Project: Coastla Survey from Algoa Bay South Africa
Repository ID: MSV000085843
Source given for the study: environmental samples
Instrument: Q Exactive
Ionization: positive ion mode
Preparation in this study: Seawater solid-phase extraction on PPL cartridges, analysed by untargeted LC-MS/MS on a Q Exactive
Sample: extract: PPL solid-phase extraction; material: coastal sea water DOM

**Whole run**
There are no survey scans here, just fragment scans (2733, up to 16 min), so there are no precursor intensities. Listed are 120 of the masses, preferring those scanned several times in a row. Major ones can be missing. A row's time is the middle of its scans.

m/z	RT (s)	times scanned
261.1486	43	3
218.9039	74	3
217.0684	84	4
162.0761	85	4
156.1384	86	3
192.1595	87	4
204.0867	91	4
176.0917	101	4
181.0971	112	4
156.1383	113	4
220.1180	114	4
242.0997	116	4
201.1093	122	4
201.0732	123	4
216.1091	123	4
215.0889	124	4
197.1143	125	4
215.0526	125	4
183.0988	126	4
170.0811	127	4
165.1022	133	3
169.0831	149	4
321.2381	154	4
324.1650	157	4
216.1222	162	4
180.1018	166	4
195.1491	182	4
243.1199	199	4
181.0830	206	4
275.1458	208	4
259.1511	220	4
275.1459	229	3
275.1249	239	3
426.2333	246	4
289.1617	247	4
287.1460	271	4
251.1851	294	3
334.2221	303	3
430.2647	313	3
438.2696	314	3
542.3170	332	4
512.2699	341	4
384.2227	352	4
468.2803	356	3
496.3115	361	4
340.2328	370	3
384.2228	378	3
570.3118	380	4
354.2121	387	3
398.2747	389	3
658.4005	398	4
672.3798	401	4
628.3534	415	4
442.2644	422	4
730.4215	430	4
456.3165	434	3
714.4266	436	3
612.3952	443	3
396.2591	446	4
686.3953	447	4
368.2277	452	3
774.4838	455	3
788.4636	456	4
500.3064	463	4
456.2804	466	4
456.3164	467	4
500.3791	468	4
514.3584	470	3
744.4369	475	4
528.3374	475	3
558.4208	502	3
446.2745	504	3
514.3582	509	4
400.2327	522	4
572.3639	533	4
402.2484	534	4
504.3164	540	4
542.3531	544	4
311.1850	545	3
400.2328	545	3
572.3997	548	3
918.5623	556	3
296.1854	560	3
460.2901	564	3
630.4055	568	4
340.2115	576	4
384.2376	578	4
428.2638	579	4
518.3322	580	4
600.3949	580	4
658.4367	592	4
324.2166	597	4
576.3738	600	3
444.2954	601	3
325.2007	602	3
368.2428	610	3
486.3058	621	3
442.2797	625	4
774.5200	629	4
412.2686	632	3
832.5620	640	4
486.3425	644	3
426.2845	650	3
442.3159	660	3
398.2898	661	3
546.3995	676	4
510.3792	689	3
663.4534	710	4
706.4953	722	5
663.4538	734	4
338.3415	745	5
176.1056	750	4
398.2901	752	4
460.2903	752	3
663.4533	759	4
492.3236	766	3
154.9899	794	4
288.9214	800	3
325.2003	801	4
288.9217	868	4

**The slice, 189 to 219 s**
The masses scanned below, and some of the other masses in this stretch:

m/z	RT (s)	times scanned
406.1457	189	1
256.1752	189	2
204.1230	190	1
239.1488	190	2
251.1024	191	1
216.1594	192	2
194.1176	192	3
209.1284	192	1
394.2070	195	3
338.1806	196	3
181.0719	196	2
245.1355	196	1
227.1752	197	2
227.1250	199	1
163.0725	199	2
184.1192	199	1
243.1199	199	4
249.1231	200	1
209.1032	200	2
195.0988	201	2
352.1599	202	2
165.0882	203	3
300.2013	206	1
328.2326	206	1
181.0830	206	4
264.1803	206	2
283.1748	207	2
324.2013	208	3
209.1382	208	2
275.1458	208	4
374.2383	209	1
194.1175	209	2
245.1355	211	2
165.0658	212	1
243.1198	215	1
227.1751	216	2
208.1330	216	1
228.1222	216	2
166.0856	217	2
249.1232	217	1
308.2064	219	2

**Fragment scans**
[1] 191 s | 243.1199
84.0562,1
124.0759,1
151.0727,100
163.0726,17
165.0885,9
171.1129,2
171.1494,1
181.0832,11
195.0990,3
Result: Best ion formula, uncertain: C8H15N6O3+. (p = 0.61)

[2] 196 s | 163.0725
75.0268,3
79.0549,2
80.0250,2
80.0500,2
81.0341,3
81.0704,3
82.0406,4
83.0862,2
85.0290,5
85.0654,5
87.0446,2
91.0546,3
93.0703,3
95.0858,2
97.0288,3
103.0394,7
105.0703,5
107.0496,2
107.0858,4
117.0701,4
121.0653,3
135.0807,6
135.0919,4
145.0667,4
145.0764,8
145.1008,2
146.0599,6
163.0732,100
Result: Fragments with one fitting formula: 107.0858 C8H11+, 103.0394 C4H7O3+, 97.0288 C5H5O2+, 93.0703 C7H9+, 81.0704 C6H9+.

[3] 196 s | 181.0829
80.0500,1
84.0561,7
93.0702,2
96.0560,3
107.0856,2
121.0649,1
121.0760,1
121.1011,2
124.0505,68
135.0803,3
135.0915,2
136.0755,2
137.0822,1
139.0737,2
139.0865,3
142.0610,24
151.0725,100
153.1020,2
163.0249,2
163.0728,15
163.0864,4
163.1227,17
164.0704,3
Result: Precursor loses H2O to 163.0728, CH2O to 151.0725. Fragments with one fitting formula: 124.0505 C5H6N3O+, 84.0561 C3H6N3+. Candidate ion formulas, none certain: C6H9N6O+, score 0.86. The first would be C6H8N6O as [M+H]+.

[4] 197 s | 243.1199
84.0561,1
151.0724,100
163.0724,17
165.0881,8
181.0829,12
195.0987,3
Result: Best ion formula, uncertain: C8H15N6O3+. (p = 0.61)

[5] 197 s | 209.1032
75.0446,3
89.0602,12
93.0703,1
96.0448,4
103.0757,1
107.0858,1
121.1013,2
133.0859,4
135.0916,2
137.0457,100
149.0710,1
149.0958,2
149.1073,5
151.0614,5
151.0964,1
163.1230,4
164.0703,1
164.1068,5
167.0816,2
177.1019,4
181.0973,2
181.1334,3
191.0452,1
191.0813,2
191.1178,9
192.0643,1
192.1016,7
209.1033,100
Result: Best ion formula, uncertain: C9H13N4O2+. (p = 0.75)

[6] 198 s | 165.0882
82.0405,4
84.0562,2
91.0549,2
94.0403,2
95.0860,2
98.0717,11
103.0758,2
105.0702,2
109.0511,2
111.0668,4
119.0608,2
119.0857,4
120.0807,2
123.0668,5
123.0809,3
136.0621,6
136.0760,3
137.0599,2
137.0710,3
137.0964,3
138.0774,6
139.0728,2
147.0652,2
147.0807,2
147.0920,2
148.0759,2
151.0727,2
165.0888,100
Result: Precursor loses HCN to 138.0774. Best ion formula, uncertain: C6H9N6+. (p = 0.67)

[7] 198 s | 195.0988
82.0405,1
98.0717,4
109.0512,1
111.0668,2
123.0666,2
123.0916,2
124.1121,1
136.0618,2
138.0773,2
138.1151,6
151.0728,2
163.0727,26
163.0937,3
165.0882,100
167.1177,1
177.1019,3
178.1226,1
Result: Precursor loses CH2O to 165.0882, CH4O to 163.0727.

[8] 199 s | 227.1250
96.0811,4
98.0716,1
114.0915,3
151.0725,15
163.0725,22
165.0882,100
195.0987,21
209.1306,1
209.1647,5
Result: Precursor loses CH4O to 195.0987. Best ion formula, uncertain: C8H15N6O2+. This ion alone may not settle the call. (p = 0.68)

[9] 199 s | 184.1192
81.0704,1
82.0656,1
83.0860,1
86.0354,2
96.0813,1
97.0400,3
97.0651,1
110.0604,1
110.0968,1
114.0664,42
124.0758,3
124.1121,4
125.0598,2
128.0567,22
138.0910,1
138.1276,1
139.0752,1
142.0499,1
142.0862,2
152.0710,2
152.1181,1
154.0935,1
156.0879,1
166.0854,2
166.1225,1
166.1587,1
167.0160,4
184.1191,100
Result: Precursor loses C4H8 to 128.0567. [M+H]+ of C7H13N5O; best candidate, uncertain: Simazine-2-hydroxy, CCNc1nc(O)nc(NCC)n1. (p = 0.52). Likely class: Triazines.
Chance of each structure for C7H13N5O [M+H]+:
- Simazine-2-hydroxy, CCNc1nc(O)nc(NCC)n1: 0.52
- none of these: 0.48

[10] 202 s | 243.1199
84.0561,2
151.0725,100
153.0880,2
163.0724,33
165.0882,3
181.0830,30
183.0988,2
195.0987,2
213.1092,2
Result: Best ion formula, uncertain: C8H15N6O3+. (p = 0.61)

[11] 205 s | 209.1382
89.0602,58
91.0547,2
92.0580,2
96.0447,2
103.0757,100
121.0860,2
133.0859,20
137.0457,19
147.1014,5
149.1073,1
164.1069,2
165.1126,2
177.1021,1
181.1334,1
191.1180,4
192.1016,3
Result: Likely COCCOCCOCCOCCO (C9H20O5, [M+H]+). (p = 0.82). Likely class: Organooxygen compounds.
Chance of each structure for C9H20O5 [M+H]+:
- COCCOCCOCCOCCO: 0.82
- none of these: 0.18

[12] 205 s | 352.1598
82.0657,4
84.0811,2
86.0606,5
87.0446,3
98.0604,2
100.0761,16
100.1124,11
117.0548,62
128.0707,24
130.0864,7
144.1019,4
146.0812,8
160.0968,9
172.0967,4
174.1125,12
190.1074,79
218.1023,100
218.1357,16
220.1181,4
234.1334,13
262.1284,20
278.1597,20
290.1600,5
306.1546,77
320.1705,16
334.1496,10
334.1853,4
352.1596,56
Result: C14H26NO9+; most likely C14H25NO9 as [M+H]+. No structure assigned. (p = 0.81) Likely class: Carboxylic acids and derivatives.

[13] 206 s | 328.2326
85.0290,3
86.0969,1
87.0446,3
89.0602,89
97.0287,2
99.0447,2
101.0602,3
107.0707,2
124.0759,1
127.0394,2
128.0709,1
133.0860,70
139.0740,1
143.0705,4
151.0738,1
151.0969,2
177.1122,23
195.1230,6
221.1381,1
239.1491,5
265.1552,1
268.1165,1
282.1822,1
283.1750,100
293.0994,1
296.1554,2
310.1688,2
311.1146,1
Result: Precursor loses C2H7N to 283.1750. [M+NH4]+ of C14H30O7; best candidate, uncertain: CCOCCOCCOCCOCCOCCOCCO. (p = 0.62). Likely class: Organooxygen compounds.
Chance of each structure for C14H30O7 [M+NH4]+:
- CCOCCOCCOCCOCCOCCOCCO: 0.62
- none of these: 0.38

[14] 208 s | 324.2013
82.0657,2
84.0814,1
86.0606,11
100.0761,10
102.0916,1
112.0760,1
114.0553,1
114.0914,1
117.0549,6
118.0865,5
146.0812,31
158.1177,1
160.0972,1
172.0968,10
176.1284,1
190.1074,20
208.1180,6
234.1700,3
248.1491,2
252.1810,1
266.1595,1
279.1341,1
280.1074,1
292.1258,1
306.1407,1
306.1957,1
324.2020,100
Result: C14H30NO7+; most likely C14H29NO7 as [M+H]+. No structure assigned. (p = 0.71)

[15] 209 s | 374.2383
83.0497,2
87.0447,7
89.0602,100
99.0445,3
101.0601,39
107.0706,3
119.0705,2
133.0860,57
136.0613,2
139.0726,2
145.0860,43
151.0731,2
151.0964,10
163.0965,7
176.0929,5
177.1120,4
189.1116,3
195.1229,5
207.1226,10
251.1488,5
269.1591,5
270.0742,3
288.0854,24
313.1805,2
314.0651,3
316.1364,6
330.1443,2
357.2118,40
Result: C15H36NO9+; most likely C15H32O9 as [M+NH4]+. No structure assigned. (p = 0.97). Likely class: Glycerolipids.
Chance of each structure for C15H32O9 [M+NH4]+:
- 1,3-bis[2-[2-(2-hydroxyethoxy)ethoxy]ethoxy]propan-2-ol, OCCOCCOCCOCC(O)COCCOCCOCCO: 0.32
- OCCOCCOCC(COCCOCCO)OCCOCCO: 0.07
- OCCOCCOCCOCCOCCOCCOCC(O)CO: 0.04
- none of these: 0.57

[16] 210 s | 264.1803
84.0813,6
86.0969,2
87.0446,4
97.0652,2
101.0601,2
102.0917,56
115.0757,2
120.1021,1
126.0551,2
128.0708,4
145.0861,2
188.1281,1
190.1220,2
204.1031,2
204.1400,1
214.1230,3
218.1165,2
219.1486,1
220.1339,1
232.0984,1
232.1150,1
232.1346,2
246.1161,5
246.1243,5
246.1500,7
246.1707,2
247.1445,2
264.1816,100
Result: Ion formula C12H26NO5+; adduct and structure open. (p = 0.91)

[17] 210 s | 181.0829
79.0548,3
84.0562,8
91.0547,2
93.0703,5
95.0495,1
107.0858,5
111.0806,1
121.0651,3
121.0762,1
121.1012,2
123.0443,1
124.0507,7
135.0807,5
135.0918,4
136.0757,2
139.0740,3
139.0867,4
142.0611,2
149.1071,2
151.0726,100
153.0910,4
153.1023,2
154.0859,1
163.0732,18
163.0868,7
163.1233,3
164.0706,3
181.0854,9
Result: Precursor loses H2O to 163.0732, CH2O to 151.0726. Best ion formula, uncertain: C8H14NaO3+. Possibly formed in the source. (p = 0.55)

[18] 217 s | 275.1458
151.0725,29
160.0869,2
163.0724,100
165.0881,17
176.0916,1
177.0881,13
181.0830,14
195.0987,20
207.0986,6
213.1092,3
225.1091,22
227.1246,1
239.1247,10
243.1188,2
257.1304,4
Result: Precursor loses 2 H2O to 239.1247. Best ion formula, uncertain: C9H19N6O4+. (p = 0.61).
Chance of each structure for C9H18N6O4 [M+H]+:
- COCN(CO)c1nc(N)nc(N(CO)COC)n1 (in silico): 0.09
- COCN(COC)c1nc(N)nc(N(CO)CO)n1: 0.07
- COCNc1nc(NCOC)nc(N(CO)CO)n1: 0.04
- none of these: 0.80

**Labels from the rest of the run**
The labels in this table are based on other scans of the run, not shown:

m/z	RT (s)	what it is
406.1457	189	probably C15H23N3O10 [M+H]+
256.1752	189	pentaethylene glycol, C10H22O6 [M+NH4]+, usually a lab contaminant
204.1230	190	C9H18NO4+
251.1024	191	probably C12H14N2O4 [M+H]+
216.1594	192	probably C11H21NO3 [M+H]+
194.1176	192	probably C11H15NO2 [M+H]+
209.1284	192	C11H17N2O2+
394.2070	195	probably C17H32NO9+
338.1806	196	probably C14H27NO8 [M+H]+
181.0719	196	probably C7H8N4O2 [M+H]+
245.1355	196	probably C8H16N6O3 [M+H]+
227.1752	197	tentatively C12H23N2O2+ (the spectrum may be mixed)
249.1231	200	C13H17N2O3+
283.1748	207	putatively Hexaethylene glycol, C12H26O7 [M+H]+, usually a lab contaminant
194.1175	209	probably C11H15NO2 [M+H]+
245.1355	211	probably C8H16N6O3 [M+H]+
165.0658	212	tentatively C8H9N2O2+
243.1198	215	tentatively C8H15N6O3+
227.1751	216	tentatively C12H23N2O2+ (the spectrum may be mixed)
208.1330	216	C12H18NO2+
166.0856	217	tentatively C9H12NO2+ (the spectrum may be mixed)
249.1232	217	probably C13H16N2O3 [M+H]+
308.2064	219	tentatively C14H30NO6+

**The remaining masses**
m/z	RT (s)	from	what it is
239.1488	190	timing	probably [M+H]+ of the molecule that gives 256.1752 (pentaethylene glycol), usually a lab contaminant
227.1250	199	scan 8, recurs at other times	tentatively C8H15N6O2+ (perhaps background, or a peak's tail)
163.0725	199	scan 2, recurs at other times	not assigned (perhaps background, or a peak's tail)
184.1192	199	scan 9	tentatively Simazine-2-hydroxy, C7H13N5O [M+H]+
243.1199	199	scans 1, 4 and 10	tentatively C8H15N6O3+
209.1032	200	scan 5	tentatively C9H13N4O2+
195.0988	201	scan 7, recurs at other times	not assigned (perhaps background, or a peak's tail)
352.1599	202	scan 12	probably C14H25NO9 [M+H]+, in a PEG-type series, so probably a contaminant
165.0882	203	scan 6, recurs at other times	tentatively C6H9N6+ (perhaps background, or a peak's tail)
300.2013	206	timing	probably [M+NH4]+ of the molecule that gives 283.1748 (putatively Hexaethylene glycol), usually a lab contaminant
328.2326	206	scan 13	tentatively CCOCCOCCOCCOCCOCCOCCO, C14H30O7 [M+NH4]+, usually a lab contaminant
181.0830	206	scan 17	tentatively C8H14NaO3+
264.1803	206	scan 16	C12H26NO5+
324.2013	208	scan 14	probably C14H29NO7 [M+H]+
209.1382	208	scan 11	likely COCCOCCOCCOCCO, C9H20O5 [M+H]+, usually a lab contaminant
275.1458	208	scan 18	tentatively C9H19N6O4+
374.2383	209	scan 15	probably C15H32O9 [M+NH4]+
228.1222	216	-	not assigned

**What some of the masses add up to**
- At 189 s, 2 masses probably come from one molecule, pentaethylene glycol (C10H22O6), usually a lab contaminant: 256.1752 [M+NH4]+ and 239.1488 [M+H]+.
- At 207 s, 2 masses probably come from one molecule, putatively Hexaethylene glycol (C12H26O7), usually a lab contaminant: 283.1748 [M+H]+ and 300.2013 [M+NH4]+.